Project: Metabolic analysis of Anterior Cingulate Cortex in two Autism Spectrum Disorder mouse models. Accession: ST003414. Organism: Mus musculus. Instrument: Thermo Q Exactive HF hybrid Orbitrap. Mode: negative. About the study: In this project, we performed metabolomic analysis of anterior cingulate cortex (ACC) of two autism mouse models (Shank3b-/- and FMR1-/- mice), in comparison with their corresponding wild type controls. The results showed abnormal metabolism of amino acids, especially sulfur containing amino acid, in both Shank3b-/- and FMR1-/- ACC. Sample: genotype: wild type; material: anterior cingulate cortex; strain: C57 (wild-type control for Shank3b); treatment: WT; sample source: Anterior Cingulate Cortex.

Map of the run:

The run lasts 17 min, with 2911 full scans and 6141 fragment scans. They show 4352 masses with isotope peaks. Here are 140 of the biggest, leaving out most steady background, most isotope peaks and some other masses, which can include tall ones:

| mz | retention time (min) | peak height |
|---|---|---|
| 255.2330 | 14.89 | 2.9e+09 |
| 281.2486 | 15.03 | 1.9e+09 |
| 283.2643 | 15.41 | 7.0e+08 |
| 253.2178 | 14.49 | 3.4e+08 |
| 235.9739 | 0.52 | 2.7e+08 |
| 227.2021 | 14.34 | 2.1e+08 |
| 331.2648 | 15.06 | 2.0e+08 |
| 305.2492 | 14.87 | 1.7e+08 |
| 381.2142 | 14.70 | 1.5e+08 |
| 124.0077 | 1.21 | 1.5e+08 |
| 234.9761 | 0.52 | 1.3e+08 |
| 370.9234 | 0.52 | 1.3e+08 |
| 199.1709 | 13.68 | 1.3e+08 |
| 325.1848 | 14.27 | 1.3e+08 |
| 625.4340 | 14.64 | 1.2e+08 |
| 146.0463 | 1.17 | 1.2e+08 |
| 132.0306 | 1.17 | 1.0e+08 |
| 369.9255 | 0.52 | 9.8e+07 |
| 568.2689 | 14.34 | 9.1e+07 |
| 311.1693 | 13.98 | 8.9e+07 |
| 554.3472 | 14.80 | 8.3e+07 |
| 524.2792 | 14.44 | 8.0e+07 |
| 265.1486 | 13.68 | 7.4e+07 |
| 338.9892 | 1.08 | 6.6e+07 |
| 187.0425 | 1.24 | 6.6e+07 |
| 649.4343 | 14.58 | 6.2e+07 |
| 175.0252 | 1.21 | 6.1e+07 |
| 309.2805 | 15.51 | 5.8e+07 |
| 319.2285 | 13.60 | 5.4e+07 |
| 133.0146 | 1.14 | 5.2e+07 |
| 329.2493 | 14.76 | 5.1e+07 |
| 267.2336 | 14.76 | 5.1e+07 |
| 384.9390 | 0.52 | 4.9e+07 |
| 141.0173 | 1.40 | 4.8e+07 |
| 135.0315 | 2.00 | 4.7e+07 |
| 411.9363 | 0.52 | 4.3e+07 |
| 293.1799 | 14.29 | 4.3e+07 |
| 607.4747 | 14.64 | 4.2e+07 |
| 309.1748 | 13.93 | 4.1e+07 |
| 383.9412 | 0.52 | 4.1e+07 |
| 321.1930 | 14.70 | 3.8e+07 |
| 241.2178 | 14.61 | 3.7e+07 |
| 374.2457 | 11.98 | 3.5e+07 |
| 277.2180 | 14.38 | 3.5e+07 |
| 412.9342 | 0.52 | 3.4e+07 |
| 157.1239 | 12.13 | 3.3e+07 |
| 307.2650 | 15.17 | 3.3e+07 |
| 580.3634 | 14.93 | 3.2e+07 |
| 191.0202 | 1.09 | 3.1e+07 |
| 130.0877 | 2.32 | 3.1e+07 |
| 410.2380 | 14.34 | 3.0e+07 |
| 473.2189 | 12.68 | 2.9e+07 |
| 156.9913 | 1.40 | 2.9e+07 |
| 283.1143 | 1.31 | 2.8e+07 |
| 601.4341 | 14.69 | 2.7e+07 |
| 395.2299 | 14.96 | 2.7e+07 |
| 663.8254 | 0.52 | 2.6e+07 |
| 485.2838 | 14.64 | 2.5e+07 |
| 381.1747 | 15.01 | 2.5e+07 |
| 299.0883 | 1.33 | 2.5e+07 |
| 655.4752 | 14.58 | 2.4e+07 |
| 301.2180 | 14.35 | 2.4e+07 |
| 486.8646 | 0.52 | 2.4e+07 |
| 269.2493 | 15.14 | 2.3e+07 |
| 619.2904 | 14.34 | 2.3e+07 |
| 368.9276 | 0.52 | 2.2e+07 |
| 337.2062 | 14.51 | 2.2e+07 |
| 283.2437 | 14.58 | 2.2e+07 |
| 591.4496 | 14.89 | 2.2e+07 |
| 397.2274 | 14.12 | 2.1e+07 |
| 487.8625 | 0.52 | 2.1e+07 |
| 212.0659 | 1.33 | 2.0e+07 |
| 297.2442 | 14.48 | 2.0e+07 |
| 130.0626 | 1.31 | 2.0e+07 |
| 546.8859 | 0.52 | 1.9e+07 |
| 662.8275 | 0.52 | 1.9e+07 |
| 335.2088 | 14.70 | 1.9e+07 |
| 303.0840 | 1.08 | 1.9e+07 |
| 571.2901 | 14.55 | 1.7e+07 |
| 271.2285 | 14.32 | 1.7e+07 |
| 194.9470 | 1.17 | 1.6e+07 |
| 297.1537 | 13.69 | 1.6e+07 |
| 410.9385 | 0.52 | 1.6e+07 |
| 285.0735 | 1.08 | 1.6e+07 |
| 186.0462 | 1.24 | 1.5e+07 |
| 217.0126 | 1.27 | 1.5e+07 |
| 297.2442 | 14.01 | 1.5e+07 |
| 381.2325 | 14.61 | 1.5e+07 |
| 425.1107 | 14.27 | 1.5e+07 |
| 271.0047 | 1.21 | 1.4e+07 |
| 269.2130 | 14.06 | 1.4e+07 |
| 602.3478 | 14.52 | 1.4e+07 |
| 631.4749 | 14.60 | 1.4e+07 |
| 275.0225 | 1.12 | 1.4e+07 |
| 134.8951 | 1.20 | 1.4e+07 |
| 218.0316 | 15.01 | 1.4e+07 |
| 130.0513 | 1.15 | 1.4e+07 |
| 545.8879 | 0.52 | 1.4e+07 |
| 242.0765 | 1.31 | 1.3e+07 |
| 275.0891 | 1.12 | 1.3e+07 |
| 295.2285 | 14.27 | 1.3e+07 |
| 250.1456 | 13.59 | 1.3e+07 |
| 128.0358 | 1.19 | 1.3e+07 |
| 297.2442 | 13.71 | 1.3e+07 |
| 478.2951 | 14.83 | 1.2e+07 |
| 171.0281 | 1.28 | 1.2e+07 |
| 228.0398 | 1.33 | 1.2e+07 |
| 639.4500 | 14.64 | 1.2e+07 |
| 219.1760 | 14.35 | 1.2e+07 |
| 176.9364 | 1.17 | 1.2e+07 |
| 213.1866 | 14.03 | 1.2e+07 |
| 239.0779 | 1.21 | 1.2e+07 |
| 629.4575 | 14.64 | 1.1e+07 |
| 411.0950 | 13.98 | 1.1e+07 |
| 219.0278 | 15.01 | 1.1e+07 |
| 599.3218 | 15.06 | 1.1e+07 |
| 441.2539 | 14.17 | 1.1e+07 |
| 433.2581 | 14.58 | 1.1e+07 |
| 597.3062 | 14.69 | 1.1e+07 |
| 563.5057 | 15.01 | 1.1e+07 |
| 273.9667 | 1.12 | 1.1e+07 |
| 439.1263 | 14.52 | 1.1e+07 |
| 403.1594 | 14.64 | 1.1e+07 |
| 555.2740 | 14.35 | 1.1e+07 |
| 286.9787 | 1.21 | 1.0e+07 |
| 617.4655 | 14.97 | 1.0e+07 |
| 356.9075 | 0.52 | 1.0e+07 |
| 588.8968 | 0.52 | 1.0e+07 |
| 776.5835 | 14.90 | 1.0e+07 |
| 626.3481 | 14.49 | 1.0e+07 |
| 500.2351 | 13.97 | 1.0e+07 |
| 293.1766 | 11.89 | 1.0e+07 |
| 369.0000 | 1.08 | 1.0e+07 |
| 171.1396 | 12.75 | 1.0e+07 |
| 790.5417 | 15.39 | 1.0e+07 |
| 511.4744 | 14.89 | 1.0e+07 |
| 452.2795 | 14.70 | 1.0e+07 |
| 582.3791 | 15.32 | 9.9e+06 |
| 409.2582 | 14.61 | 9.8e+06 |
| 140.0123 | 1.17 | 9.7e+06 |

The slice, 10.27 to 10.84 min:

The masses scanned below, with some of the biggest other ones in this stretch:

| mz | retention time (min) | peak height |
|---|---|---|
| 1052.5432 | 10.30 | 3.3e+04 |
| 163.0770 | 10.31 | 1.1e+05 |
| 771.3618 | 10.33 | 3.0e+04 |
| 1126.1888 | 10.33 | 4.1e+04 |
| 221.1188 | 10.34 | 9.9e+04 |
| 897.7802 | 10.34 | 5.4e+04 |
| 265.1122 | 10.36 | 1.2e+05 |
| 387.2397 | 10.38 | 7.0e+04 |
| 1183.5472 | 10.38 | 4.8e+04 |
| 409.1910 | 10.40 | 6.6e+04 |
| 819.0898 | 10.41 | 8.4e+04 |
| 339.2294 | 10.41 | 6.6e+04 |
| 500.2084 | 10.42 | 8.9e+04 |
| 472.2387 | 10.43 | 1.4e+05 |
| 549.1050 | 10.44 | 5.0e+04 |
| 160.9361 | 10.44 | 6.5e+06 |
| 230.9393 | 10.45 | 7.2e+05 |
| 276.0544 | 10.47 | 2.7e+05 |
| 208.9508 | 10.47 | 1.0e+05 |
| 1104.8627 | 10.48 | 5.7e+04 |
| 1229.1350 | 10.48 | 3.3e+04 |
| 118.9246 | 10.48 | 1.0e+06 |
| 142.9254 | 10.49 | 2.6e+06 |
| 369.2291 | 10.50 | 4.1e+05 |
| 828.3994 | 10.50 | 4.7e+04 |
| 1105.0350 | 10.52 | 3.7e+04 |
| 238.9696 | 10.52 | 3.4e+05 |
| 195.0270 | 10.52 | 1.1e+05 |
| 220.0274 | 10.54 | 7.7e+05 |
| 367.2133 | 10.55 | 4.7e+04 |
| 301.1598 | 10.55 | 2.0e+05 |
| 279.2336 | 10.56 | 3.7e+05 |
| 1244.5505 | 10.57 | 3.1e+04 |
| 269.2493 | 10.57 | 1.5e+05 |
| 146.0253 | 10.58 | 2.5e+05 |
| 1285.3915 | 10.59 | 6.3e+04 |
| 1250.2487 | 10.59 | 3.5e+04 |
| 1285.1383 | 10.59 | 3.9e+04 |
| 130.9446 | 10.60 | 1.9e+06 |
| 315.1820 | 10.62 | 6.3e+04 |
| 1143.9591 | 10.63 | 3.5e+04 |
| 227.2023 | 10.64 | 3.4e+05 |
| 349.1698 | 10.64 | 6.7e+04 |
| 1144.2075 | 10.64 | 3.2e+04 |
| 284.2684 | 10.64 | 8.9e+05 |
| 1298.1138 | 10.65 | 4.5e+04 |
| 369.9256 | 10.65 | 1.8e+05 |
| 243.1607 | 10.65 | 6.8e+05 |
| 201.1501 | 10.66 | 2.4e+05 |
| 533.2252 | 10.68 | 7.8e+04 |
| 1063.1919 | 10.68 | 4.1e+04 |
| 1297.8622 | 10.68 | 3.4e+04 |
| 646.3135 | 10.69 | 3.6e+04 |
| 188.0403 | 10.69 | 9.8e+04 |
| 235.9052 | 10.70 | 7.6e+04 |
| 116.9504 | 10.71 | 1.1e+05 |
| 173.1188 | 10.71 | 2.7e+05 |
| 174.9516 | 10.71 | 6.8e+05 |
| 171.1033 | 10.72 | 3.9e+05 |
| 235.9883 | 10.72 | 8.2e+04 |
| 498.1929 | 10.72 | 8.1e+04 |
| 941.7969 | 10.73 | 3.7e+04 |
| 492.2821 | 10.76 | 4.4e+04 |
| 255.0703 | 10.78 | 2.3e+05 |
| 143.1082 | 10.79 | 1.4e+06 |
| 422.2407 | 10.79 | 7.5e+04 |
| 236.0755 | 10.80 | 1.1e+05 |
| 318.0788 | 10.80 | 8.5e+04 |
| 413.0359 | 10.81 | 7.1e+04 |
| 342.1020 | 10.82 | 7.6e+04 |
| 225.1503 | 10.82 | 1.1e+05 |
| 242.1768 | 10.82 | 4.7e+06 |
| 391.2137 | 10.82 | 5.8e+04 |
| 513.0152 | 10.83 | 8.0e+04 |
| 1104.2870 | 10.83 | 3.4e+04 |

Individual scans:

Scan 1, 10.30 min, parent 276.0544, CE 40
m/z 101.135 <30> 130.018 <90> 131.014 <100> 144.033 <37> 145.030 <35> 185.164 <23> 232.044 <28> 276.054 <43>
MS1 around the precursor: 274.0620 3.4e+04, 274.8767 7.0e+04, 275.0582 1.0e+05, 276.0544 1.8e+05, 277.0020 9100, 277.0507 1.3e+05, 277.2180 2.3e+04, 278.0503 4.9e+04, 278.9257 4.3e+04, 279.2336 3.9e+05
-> Formula candidates: C13H11ClN3O2- 0.14. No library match.

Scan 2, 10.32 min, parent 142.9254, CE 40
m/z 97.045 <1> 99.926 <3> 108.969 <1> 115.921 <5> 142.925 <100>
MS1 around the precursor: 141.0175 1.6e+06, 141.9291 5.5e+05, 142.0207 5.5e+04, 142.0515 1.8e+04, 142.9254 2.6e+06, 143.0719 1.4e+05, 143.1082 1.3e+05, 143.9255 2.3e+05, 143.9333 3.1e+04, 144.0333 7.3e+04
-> Best ion formula, uncertain: C3BrN2-. This scan alone may not settle the call.

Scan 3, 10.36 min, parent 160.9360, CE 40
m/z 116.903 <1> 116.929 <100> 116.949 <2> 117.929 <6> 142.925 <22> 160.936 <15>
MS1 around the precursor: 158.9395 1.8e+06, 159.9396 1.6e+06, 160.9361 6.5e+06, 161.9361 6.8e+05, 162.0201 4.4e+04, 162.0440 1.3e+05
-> Likely inorganic or metal-containing ion.

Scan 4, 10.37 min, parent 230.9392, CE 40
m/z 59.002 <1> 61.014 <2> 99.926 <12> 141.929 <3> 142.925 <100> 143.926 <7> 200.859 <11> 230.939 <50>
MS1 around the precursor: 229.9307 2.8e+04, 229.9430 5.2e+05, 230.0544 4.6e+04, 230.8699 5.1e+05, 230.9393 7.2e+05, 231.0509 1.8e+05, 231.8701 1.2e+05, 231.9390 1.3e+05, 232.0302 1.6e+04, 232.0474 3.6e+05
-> Likely inorganic or metal-containing ion.

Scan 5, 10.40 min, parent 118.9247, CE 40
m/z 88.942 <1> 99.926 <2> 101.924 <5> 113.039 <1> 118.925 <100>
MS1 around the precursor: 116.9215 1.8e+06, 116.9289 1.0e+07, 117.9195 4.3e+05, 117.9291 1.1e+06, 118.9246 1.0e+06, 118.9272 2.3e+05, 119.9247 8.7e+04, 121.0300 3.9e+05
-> Likely inorganic or metal-containing ion.

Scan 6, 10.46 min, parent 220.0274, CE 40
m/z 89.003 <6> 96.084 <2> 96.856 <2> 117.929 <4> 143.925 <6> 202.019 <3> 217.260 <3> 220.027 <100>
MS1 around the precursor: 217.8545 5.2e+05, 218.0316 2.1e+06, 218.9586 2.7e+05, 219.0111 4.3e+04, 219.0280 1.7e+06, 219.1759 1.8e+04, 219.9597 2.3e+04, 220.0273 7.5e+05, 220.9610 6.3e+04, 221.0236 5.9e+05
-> Likely inorganic or metal-containing ion. This scan alone may not settle the call.

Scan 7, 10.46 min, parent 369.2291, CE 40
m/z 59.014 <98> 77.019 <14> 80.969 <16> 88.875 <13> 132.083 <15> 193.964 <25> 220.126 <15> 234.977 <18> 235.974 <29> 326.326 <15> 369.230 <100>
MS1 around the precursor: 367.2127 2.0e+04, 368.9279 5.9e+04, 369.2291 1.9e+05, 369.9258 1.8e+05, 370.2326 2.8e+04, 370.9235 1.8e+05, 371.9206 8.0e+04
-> Ion formula C20H33O6-; adduct and structure open. This scan alone may not settle the call. The spectrum may be mixed.

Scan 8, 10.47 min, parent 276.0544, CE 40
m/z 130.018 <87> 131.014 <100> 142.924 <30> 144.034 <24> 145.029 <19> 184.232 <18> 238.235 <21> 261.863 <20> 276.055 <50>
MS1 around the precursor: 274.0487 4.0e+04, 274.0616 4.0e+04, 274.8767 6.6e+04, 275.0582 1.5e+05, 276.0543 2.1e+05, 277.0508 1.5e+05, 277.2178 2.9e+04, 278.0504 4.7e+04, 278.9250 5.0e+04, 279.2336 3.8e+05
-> Formula candidates: C13H11ClN3O2- 0.14. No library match.

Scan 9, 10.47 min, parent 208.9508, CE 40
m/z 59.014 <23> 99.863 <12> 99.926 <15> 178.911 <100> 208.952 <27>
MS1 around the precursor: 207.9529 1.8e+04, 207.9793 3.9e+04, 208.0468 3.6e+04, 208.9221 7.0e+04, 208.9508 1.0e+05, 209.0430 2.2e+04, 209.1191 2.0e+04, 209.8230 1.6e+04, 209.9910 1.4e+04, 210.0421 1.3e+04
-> Likely inorganic or metal-containing ion. The spectrum may be mixed.

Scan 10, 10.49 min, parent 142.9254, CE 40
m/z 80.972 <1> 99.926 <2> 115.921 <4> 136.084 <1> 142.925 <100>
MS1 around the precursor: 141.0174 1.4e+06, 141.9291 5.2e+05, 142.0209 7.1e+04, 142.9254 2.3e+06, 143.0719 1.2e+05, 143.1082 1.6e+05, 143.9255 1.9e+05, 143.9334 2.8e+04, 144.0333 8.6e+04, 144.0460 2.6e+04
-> Best ion formula, uncertain: C3BrN2-. This scan alone may not settle the call.

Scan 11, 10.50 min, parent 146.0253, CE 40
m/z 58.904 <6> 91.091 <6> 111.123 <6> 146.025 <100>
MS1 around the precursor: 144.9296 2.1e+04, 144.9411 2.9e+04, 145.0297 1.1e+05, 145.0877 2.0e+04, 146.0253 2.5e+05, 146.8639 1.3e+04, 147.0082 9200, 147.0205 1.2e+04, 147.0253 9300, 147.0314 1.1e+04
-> Best ion formula, uncertain: C8H4NO2-.

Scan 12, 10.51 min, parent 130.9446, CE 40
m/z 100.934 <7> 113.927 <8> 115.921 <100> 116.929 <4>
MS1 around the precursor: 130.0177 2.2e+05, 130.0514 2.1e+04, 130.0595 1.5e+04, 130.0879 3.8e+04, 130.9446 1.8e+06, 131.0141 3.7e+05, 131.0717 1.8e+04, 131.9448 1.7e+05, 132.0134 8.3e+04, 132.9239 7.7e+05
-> Likely inorganic or metal-containing ion.

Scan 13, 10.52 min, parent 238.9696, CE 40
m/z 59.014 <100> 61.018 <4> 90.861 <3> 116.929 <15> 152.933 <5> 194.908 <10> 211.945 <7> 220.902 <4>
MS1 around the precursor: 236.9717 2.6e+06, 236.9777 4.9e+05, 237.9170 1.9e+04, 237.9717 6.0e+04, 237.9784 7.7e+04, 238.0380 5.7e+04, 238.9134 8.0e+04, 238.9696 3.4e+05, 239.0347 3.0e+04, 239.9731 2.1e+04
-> Formula candidates: C6H7O6S2- 0.49. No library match.

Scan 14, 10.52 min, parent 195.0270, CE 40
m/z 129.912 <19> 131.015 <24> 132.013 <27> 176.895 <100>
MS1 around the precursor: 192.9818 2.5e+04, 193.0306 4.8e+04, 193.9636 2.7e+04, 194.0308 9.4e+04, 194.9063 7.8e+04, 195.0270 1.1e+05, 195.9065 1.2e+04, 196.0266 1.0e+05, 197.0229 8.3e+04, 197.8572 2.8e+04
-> Likely inorganic or metal-containing ion. This scan alone may not settle the call.

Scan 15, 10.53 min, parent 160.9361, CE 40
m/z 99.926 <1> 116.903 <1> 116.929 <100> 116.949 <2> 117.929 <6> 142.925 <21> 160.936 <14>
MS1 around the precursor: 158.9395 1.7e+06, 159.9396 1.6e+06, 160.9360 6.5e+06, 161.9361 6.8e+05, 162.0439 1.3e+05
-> Likely inorganic or metal-containing ion.

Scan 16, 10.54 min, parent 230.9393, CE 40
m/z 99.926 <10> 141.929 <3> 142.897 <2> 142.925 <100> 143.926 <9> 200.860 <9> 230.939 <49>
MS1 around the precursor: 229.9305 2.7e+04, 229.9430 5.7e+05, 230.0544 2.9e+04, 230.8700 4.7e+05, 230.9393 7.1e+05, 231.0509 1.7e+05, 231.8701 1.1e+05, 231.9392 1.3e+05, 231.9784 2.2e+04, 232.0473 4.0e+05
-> Likely inorganic or metal-containing ion.

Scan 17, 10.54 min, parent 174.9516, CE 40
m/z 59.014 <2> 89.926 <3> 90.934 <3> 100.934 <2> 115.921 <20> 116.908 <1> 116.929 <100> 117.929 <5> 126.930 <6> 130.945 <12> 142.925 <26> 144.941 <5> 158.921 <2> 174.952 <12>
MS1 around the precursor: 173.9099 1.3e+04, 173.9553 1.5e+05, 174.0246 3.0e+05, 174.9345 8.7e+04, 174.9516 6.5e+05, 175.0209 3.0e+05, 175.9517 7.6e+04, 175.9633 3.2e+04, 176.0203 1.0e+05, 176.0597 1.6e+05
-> Likely inorganic or metal-containing ion.

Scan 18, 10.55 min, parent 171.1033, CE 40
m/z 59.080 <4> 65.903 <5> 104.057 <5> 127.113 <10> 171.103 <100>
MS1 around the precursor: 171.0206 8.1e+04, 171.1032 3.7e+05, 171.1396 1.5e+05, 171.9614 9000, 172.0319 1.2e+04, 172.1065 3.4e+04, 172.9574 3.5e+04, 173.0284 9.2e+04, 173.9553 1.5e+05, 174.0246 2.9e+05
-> Ion formula C9H15O3-; adduct and structure open.

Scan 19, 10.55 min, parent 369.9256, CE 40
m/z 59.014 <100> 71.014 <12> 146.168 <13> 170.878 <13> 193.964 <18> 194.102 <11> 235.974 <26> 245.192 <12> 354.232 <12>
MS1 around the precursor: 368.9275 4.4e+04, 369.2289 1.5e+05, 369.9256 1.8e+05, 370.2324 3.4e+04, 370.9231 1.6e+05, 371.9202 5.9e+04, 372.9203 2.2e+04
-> Likely inorganic or metal-containing ion. This scan alone may not settle the call. The spectrum may be mixed.

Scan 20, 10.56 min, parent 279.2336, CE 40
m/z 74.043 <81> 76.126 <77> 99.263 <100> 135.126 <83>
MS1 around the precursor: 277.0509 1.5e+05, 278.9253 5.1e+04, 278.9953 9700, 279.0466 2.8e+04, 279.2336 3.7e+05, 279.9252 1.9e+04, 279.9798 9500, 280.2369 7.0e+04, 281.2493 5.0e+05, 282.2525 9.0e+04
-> Best ion formula, uncertain: C18H31O2-. This scan alone may not settle the call. Some main peaks are unassigned, so the spectrum may be mixed.

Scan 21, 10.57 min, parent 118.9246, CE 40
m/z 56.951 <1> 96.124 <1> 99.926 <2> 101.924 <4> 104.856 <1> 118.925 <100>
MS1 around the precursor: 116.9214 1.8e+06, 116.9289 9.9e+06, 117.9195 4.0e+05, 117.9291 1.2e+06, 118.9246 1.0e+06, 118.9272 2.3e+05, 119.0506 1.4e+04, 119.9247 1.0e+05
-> Likely inorganic or metal-containing ion.

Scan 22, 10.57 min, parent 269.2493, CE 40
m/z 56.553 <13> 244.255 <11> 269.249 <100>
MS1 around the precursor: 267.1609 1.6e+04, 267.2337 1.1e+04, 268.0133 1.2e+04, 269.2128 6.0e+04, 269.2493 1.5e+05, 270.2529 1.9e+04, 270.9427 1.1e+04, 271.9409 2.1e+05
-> Best ion formula, uncertain: C17H33O2-. This scan alone may not settle the call.

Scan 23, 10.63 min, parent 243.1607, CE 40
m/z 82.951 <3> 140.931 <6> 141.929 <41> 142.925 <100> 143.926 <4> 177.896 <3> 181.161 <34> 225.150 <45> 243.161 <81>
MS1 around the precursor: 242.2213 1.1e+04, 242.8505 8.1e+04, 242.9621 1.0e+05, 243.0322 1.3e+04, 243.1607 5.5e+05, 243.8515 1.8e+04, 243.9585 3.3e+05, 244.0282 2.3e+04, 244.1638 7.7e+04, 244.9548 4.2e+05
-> Ion formula C13H23O4-; adduct and structure open.

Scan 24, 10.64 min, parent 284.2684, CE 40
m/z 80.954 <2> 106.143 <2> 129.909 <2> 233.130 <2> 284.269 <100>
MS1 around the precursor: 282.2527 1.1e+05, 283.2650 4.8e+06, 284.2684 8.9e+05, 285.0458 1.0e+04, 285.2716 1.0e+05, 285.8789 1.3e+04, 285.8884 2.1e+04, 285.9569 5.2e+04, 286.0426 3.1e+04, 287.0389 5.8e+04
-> Best ion formula, uncertain: C18H35O2-. The selected precursor is its M+1 isotope peak.

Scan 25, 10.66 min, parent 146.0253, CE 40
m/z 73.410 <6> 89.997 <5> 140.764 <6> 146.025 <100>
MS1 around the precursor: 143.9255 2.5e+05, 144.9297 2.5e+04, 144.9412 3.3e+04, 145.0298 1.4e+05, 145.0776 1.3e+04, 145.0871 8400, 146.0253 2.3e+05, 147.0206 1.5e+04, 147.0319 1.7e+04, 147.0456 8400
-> Best ion formula, uncertain: C8H4NO2-. This scan alone may not settle the call.

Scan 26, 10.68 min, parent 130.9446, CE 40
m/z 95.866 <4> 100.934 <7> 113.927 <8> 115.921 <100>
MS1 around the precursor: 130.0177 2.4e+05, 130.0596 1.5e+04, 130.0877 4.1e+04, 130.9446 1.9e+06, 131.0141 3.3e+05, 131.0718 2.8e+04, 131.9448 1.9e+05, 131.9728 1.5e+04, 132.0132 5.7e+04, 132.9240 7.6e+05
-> Likely inorganic or metal-containing ion.

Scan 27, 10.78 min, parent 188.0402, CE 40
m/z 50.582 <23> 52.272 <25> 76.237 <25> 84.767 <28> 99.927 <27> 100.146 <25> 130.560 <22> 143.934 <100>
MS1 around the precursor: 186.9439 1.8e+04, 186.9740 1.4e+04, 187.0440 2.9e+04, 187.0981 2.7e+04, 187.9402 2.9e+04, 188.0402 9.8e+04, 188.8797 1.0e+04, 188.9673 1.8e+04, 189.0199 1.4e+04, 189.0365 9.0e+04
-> Likely inorganic or metal-containing ion.

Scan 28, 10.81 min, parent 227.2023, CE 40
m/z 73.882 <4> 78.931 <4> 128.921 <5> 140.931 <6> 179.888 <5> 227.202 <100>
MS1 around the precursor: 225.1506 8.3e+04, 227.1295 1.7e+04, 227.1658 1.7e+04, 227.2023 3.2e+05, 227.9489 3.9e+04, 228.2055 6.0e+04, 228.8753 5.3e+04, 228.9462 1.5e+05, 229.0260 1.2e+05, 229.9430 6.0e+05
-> Best ion formula, uncertain: C14H27O2-.

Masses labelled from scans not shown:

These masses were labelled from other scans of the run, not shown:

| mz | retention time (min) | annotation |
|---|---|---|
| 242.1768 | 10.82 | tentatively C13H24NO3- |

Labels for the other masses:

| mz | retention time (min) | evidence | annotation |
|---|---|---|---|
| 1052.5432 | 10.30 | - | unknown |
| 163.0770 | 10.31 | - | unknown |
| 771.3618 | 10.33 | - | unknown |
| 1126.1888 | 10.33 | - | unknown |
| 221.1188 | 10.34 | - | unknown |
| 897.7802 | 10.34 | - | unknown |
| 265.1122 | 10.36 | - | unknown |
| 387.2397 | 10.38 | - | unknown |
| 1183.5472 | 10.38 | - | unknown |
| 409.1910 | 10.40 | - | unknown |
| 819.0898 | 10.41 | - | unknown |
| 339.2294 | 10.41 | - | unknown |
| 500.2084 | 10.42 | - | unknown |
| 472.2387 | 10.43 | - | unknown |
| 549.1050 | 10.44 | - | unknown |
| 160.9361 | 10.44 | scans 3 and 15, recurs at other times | probably an inorganic or metal-containing ion (perhaps background, or a peak's tail) |
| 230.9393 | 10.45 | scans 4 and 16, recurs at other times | probably an inorganic or metal-containing ion (perhaps background, or a peak's tail) |
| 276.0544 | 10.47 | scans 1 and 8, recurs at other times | unknown (perhaps background, or a peak's tail) |
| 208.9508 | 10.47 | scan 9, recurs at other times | probably an inorganic or metal-containing ion (perhaps background, or a peak's tail) |
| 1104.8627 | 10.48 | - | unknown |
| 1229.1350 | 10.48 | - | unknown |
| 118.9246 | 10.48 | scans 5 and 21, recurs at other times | probably an inorganic or metal-containing ion (perhaps background, or a peak's tail) |
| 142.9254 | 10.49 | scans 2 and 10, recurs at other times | tentatively C3BrN2- (perhaps background, or a peak's tail) |
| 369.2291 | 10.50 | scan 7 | probably C20H33O6- (the spectrum may be mixed) |
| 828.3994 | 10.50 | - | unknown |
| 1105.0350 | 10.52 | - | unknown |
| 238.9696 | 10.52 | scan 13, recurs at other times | unknown (perhaps background, or a peak's tail) |
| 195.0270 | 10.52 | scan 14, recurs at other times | probably an inorganic or metal-containing ion (perhaps background, or a peak's tail) |
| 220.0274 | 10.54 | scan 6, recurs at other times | probably an inorganic or metal-containing ion (perhaps background, or a peak's tail) |
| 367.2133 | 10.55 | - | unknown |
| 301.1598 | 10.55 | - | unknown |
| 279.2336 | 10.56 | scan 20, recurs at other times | tentatively C18H31O2- (the spectrum may be mixed) (perhaps background, or a peak's tail) |
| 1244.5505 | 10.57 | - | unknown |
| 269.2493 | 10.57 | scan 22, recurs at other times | tentatively C17H33O2- (perhaps background, or a peak's tail) |
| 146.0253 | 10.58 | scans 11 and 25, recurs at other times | tentatively C8H4NO2- (perhaps background, or a peak's tail) |
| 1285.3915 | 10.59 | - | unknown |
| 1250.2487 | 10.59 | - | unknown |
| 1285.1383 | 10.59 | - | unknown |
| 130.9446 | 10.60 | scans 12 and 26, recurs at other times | probably an inorganic or metal-containing ion (perhaps background, or a peak's tail) |
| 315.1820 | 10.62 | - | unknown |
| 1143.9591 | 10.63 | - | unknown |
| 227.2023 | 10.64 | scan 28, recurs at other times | tentatively C14H27O2- (perhaps background, or a peak's tail) |
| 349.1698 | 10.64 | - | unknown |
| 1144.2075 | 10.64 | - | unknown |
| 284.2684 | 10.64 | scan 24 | perhaps an isotope peak of C18H35O2- |
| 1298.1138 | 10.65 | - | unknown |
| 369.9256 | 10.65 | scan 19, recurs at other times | probably an inorganic or metal-containing ion (perhaps background, or a peak's tail) |
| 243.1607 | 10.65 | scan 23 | probably C13H23O4- |
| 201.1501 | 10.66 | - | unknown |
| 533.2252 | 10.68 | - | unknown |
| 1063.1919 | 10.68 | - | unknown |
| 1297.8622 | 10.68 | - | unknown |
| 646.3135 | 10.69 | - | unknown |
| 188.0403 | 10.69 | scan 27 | probably an inorganic or metal-containing ion |
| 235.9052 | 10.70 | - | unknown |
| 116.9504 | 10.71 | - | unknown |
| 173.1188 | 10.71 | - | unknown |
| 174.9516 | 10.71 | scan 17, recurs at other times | probably an inorganic or metal-containing ion (perhaps background, or a peak's tail) |
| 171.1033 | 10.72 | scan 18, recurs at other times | probably C9H15O3- (perhaps background, or a peak's tail) |
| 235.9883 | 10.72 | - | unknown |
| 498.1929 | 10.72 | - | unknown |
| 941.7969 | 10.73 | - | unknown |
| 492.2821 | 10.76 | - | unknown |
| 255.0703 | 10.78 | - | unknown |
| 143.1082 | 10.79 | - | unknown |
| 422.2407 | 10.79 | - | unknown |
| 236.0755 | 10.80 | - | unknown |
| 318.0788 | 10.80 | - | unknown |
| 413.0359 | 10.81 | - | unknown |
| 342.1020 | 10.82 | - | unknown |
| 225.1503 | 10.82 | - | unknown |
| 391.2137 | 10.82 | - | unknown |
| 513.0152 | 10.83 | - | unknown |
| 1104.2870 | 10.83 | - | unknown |